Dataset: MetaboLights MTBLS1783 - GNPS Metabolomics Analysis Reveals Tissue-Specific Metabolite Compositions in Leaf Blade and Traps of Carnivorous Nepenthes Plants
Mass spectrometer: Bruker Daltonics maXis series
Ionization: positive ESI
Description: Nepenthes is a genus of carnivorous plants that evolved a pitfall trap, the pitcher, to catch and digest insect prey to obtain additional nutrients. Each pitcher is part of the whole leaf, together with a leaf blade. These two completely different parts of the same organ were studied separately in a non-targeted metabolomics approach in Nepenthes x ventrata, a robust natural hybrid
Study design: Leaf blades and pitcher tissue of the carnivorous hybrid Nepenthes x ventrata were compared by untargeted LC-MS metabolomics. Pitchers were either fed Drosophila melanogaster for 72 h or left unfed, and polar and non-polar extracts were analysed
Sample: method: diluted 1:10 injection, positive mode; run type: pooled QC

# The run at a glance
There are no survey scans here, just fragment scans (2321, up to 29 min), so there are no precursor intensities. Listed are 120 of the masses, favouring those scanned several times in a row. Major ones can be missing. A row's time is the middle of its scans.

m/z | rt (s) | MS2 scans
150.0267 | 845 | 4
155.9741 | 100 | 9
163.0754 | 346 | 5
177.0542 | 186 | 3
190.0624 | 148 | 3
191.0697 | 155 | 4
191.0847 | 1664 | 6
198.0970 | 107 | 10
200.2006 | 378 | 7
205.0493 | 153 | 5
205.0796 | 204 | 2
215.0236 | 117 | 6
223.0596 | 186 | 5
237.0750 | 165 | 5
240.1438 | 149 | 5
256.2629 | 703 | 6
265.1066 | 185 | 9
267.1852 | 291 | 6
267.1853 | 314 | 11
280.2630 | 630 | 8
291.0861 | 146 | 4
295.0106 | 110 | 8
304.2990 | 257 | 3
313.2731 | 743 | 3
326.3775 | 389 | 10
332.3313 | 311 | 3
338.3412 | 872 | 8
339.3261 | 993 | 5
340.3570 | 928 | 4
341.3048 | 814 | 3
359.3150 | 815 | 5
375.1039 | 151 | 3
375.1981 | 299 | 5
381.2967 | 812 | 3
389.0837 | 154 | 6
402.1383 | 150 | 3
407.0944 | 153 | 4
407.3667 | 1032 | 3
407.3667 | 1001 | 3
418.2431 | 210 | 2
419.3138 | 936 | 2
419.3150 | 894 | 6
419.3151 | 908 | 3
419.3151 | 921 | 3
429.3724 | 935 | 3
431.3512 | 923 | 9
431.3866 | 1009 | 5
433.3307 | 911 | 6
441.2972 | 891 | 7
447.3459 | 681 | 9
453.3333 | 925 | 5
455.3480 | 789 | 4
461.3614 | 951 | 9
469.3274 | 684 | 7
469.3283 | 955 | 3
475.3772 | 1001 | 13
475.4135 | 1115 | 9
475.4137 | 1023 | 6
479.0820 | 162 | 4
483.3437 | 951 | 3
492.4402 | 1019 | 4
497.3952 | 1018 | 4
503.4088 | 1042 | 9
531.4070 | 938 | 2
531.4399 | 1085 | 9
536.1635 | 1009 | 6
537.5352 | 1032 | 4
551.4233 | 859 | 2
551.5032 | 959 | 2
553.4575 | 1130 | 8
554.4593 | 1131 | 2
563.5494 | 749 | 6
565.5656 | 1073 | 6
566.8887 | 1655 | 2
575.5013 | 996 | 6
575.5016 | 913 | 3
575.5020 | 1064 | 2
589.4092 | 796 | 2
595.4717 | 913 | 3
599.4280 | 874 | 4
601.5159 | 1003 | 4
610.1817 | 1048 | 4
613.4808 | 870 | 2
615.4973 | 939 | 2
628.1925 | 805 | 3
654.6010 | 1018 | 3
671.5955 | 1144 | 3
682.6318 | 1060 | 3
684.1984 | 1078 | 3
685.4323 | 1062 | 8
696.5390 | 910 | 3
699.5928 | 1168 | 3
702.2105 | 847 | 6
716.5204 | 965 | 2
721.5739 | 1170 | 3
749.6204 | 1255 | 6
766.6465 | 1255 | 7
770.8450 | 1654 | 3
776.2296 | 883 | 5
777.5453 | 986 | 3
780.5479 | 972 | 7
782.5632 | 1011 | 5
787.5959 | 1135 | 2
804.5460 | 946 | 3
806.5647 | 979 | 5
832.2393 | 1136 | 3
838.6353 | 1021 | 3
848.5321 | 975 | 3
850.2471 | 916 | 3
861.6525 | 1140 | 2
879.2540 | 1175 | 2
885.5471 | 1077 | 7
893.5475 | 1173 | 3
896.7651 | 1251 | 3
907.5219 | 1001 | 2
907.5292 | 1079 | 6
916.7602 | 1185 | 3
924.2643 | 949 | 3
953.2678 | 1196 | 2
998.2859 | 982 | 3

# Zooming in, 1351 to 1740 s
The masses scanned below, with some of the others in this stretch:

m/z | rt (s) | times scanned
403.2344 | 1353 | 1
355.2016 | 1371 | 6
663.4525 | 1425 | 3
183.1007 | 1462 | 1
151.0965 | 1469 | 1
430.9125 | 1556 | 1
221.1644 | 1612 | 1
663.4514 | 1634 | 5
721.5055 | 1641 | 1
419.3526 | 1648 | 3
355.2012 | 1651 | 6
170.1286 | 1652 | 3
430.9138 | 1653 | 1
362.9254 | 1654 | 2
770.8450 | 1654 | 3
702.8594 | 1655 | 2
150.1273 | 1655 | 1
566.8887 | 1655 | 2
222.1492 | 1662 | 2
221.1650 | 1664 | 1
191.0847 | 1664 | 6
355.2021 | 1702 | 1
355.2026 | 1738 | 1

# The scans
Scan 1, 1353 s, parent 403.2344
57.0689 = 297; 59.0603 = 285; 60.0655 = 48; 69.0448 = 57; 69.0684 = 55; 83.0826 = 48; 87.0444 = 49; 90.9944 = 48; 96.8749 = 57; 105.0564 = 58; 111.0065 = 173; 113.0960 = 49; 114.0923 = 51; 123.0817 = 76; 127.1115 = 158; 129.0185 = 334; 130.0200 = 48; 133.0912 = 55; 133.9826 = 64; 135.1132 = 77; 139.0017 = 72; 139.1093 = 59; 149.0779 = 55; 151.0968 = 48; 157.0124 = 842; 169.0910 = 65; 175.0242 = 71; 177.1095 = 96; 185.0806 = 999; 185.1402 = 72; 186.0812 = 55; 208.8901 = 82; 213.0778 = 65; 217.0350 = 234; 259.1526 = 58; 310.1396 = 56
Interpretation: [M+Na]+ of C24H32N2O2, probably COc1ccc(N2CCN(c3c(C)c(C)c4c(c3C)CC(C)(C)O4)CC2)cc1. Confidence 0.79.
Ranked candidates for C24H32N2O2 [M+Na]+: COc1ccc(N2CCN(c3c(C)c(C)c4c(c3C)CC(C)(C)O4)CC2)cc1 79%; other 21%
Peaks: 57.0689: C4H9+; 59.0603: C2H7N2+; 69.0448: C3H5N2+; 87.0444: C4H7O2+; 113.0960: C7H13O+; 127.1115: C8H15O+; 129.0185: C6H4NNaO+•; 139.1093: C7H16NaO+; 157.0124: C7H4NNaO2+•; 185.0806: C10H12NNaO+•

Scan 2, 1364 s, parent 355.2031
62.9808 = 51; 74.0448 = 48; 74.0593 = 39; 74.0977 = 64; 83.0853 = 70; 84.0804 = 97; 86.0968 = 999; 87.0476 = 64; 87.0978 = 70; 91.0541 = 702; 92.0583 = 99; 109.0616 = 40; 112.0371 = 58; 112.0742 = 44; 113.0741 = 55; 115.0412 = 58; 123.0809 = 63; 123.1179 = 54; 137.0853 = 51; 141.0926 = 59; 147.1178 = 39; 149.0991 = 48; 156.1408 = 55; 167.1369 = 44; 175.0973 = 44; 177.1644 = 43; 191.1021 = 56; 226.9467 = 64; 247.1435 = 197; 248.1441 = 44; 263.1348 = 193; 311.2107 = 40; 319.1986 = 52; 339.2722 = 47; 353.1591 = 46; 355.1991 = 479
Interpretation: Best ion formula, uncertain: C21H27N2O3+. A better scan would help confirm this. Confidence 0.81.
Peaks: 83.0853: C6H11+; 84.0804: C5H10N+; 86.0968: C5H12N+; 91.0541: C7H7+; 123.0809: C8H11O+; 177.1644: C13H21+; 247.1435: C14H19N2O2+; 311.2107: C20H27N2O+ loss of CO2; 355.1991: precursor

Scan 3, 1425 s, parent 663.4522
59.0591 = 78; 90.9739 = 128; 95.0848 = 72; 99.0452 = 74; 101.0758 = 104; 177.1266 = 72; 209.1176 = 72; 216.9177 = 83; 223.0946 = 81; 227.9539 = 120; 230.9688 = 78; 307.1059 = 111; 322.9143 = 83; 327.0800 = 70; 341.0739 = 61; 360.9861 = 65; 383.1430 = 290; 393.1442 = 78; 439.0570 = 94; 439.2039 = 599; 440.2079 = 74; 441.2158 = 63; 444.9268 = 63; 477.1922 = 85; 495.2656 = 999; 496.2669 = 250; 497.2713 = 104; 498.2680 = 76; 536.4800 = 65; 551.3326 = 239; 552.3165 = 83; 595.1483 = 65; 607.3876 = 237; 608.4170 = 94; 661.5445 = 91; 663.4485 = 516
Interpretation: Ion formula C42H64O4P+; adduct and structure open. Confidence 1.00. Class: Organic phosphoric acids and derivatives.
Ranked candidates for C42H63O4P [M+H]+: Tris(2,4-di-tert-butylphenyl)phosphate, CC(C)(C)c1ccc(OP(=O)(Oc2ccc(C(C)(C)C)cc2C(C)(C)C)Oc2ccc(C(C)(C)C)cc2C(C)(C)C)c(C(C)(C)C)c1 20%; tris(2,5-ditert-butylphenyl) phosphate, CC(C)(C)c1ccc(C(C)(C)C)c(OP(=O)(Oc2cc(C(C)(C)C)ccc2C(C)(C)C)Oc2cc(C(C)(C)C)ccc2C(C)(C)C)c1 3%; other 77%
Peaks: 95.0848: C7H11+; 177.1266: C12H17O+; 439.2039: C26H32O4P+; 441.2158: C26H34O4P+; 495.2656: C30H40O4P+; 607.3876: C38H56O4P+ loss of C4H8; 663.4485: precursor

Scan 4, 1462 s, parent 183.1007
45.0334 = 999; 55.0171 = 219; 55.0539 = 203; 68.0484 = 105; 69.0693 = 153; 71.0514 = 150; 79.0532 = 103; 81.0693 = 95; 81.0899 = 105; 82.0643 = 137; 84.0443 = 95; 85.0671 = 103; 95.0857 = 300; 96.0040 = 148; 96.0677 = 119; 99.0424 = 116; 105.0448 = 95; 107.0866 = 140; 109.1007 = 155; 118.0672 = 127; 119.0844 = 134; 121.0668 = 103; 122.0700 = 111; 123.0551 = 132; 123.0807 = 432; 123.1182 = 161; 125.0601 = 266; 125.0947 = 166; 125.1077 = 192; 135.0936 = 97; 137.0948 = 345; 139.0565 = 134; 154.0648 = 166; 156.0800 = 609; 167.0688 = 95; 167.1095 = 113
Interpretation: Ion formula C10H15O3+; adduct and structure open. Confidence 0.98.
Peaks: 45.0334: C2H5O+; 55.0171: C3H3O+; 55.0539: C4H7+; 69.0693: C5H9+; 79.0532: C6H7+; 81.0693: C6H9+; 95.0857: C7H11+ loss of C3H4O3; 109.1007: C8H13+ loss of C2H2O3; 119.0844: C9H11+ loss of CH2O2 + H2O; 123.0807: C8H11O+ loss of C2H4O2; 125.0601: C7H9O2+ loss of C3H6O; 137.0948: C9H13O+ loss of CH2O2

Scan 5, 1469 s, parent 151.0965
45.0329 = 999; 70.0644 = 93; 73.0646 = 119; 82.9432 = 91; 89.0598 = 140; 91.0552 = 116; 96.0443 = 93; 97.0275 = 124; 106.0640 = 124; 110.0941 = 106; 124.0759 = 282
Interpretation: Likely formula C6H14O4 ([M+H]+, ion C6H15O4+). Confidence 0.98.
Ranked candidates for C6H14O4 [M+H]+: Triethylene glycol, OCCOCCOCCO 49%; other 51%
Peaks: 45.0329: C2H5O+; 73.0646: C4H9O+ loss of C2H6O3; 89.0598: C4H9O2+ loss of C2H6O2

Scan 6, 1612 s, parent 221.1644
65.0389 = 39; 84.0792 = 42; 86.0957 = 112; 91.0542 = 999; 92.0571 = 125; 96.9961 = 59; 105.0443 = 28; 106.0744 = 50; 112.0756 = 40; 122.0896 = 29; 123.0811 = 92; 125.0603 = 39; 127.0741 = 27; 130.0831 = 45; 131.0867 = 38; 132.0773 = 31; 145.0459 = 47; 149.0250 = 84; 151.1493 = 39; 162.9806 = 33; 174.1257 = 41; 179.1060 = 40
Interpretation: Best ion formula, uncertain: C13H21N2O+. A better scan would help confirm this. Confidence 0.87.
Peaks: 86.0957: C5H12N+; 91.0542: C7H7+; 112.0756: C6H10NO+; 123.0811: C8H11O+ loss of C5H10N2

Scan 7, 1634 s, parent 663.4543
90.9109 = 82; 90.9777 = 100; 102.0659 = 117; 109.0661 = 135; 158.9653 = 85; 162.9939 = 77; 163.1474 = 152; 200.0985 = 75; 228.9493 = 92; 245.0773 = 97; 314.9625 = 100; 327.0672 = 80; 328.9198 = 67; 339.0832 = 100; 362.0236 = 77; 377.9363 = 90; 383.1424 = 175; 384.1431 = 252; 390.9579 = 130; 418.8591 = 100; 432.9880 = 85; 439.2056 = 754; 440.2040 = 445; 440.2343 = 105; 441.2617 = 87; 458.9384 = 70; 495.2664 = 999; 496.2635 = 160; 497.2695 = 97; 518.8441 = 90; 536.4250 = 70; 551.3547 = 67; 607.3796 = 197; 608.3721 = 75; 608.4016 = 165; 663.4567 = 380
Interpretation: Best ion formula, uncertain: C42H64O4P+.

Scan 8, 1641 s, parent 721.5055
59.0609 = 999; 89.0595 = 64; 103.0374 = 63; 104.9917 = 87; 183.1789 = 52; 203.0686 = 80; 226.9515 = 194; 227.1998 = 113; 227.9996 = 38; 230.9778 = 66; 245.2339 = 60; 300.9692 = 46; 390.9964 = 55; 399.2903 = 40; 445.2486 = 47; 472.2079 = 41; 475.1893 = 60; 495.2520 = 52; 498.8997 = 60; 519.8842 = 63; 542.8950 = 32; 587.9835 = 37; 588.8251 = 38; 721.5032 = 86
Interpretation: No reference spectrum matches. Formula: undetermined. Fragments with one fitting formula: 89.0595 C4H9O2+, 59.0609 C2H7N2+.

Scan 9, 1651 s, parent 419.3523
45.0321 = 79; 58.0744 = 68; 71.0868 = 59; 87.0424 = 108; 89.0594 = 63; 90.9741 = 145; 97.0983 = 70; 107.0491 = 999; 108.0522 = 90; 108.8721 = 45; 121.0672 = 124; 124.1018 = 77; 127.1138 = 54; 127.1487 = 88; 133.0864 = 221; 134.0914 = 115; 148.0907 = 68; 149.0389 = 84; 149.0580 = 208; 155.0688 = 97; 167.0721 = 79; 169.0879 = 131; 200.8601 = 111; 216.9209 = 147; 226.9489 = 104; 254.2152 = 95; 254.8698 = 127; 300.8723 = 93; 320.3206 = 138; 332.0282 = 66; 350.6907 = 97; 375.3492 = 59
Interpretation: Best ion formula, uncertain: C27H47O3+. Some main peaks are unassigned, so the spectrum may be mixed.

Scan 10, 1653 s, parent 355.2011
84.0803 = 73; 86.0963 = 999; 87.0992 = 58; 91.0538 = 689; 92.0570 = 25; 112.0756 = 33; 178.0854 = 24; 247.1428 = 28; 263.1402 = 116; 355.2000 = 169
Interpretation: Best ion formula, uncertain: C21H27N2O3+. This spectrum alone may not be enough to confirm it. Confidence 0.55.
Peaks: 84.0803: C5H10N+; 86.0963: C5H12N+; 91.0538: C7H7+; 355.2000: precursor

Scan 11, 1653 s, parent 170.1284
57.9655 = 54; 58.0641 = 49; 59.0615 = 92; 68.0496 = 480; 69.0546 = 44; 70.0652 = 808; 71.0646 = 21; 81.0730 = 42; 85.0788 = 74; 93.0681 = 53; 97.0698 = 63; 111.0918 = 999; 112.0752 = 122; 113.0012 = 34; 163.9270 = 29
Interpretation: Likely formula C8H15N3O ([M+H]+, ion C8H16N3O+). Confidence 0.82.
Peaks: 58.0641: C3H8N+; 68.0496: C4H6N+; 70.0652: C4H8N+; 111.0918: C6H11N2+ loss of C2H5NO; 112.0752: C6H10NO+ loss of C2H6N2

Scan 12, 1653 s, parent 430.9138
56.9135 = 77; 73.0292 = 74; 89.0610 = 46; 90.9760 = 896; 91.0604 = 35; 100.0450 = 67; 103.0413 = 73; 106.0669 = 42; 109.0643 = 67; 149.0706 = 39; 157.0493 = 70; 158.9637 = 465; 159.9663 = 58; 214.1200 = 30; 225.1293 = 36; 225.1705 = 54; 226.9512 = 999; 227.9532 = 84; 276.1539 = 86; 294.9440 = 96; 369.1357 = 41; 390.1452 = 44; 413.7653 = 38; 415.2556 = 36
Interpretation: Reads as salt cluster ion. Confidence 0.80.

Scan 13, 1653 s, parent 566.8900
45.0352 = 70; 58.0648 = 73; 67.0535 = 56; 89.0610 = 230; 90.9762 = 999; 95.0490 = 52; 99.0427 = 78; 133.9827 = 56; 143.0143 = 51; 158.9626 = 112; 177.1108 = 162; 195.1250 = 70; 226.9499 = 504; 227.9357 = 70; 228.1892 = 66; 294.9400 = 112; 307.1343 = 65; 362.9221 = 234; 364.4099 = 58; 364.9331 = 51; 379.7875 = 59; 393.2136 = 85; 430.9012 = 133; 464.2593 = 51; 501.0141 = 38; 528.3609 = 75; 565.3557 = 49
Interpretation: Reads as salt cluster ion. A better scan would help confirm this. Confidence 0.75.

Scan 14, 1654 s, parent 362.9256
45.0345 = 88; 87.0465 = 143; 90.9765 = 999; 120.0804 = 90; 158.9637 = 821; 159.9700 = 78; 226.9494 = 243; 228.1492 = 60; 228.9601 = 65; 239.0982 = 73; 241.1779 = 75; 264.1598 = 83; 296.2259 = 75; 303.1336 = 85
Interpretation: Reads as salt cluster ion. Confidence 0.80.

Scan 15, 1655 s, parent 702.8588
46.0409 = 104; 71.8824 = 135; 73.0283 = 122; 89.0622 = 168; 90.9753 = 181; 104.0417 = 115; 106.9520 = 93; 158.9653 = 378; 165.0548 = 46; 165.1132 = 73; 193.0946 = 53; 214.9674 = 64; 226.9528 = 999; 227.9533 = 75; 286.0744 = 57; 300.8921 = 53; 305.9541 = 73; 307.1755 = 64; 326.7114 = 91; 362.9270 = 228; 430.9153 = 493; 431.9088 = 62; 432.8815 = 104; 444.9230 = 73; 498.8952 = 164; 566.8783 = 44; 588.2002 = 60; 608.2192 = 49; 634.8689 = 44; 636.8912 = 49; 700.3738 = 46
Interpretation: Reads as salt cluster ion. Confidence 0.91.

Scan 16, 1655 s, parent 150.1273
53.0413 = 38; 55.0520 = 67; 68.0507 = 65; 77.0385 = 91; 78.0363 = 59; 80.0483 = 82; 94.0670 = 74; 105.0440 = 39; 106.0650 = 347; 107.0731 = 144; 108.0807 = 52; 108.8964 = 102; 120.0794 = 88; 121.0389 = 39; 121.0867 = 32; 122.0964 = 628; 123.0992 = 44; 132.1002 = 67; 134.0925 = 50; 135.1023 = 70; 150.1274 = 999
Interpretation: Likely formula C10H16N ([M]+, ion C10H16N+). Confidence 0.81. Class: Pyridines and derivatives. A better scan would help confirm this.
Ranked candidates for C10H16N [M]+: 1-ethyl-2,4,6-trimethylpyridin-1-ium, CC[n+]1c(C)cc(C)cc1C 5%; 1-ethyl-2,3,4-trimethylpyridin-1-ium, CC[n+]1ccc(C)c(C)c1C 4%; CC[n+]1cc(C)c(C)c(C)c1 (in silico) 3%; CC[n+]1cc(C)cc(C)c1C (in silico) 3%; other 85%
Peaks: 77.0385: C6H5+ loss of C4H11N; 80.0483: C5H6N+ loss of C5H10; 106.0650: C7H8N+ loss of C3H8; 107.0731: C7H9N+•; 108.0807: C7H10N+ loss of C3H6; 122.0964: C8H12N+ loss of C2H4; 150.1274: precursor

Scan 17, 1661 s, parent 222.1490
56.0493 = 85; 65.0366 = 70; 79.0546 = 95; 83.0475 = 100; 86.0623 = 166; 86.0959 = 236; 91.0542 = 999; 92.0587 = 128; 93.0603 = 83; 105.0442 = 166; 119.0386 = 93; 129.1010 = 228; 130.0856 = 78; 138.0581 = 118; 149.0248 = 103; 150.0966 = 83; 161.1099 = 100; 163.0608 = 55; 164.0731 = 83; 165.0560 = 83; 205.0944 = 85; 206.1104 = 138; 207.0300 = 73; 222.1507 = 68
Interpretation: Best ion formula, uncertain: C13H20NO2+. Some main peaks are unassigned, so the spectrum may be mixed.

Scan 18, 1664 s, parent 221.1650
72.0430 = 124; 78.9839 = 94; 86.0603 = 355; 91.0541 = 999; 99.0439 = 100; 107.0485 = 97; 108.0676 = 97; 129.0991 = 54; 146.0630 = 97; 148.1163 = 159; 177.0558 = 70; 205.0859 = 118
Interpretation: Likely formula C13H20N2O ([M+H]+, ion C13H21N2O+). Confidence 0.75.
Ranked candidates for C13H20N2O [M+H]+: 4-(1-phenylpropan-2-ylamino)butanamide, CC(Cc1ccccc1)NCCCC(N)=O 12%; other 88%
Peaks: 86.0603: C4H8NO+; 91.0541: C7H7+; 107.0485: C7H7O+

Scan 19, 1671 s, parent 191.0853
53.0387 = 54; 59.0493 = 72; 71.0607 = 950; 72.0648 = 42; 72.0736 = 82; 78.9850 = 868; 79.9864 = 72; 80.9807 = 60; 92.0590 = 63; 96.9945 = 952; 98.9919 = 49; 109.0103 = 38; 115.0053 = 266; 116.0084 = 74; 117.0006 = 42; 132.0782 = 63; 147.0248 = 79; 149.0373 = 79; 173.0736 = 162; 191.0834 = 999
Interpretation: Best ion formula, uncertain: C7H15N2O2S+. Confidence 0.52.
Peaks: 53.0387: C4H5+; 59.0493: C3H7O+; 71.0607: C3H7N2+; 78.9850: CH3O2S+; 117.0006: C4H5O2S+ loss of C3H10N2; 149.0373: C4H9N2O2S+ loss of C3H6; 173.0736: C7H13N2OS+ loss of H2O; 191.0834: precursor

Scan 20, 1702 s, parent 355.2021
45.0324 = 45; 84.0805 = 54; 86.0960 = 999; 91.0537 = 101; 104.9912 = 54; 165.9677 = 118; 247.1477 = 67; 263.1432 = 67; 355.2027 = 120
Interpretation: Best ion formula, uncertain: C21H27N2O3+. A better scan would help confirm this. Confidence 0.81.
Peaks: 45.0324: C2H5O+; 84.0805: C5H10N+; 86.0960: C5H12N+; 91.0537: C7H7+; 247.1477: C19H19+; 263.1432: C19H19O+ loss of C2H8N2O2; 355.2027: precursor

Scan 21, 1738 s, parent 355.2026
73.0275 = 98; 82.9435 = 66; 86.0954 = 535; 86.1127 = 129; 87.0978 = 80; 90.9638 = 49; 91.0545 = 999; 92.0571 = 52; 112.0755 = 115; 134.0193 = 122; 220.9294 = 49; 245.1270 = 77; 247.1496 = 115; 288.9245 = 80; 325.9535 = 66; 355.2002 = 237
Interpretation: Best ion formula, uncertain: C21H27N2O3+. A better scan would help confirm this. Confidence 0.73.
Peaks: 73.0275: C3H5O2+; 86.0954: C5H12N+; 91.0545: C7H7+; 112.0755: C6H10NO+; 245.1270: C14H17N2O2+; 355.2002: precursor

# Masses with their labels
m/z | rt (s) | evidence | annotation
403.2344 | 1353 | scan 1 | likely COc1ccc(N2CCN(c3c(C)c(C)c4c(c3C)CC(C)(C)O4)CC2)cc1, C24H32N2O2 [M+Na]+
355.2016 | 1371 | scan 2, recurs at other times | tentatively C21H27N2O3+ (perhaps background, or a peak's tail)
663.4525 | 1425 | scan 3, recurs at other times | C42H64O4P+ (perhaps background, or a peak's tail)
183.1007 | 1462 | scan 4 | C10H15O3+
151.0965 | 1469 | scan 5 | probably C6H14O4 [M+H]+
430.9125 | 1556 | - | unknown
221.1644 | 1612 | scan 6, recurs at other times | tentatively C13H21N2O+ (perhaps background, or a peak's tail)
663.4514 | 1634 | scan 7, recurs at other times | tentatively C42H64O4P+ (perhaps background, or a peak's tail)
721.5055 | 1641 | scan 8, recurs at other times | unknown (perhaps background, or a peak's tail)
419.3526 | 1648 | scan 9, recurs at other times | tentatively C27H47O3+ (the spectrum may be mixed) (perhaps background, or a peak's tail)
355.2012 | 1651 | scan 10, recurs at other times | tentatively C21H27N2O3+ (perhaps background, or a peak's tail)
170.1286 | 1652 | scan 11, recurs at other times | probably C8H15N3O [M+H]+ (perhaps background, or a peak's tail)
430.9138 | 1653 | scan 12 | probably a salt cluster ion
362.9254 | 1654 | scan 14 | probably a salt cluster ion
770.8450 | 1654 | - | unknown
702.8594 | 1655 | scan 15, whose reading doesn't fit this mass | unknown
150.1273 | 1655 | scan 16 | probably C10H16N [M]+
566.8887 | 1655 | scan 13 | probably a salt cluster ion
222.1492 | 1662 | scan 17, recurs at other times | tentatively C13H20NO2+ (the spectrum may be mixed) (perhaps background, or a peak's tail)
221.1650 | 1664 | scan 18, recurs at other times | probably C13H20N2O [M+H]+ (perhaps background, or a peak's tail)
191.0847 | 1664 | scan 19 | tentatively C7H15N2O2S+
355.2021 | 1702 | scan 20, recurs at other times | tentatively C21H27N2O3+ (perhaps background, or a peak's tail)
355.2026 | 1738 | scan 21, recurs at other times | tentatively C21H27N2O3+ (perhaps background, or a peak's tail)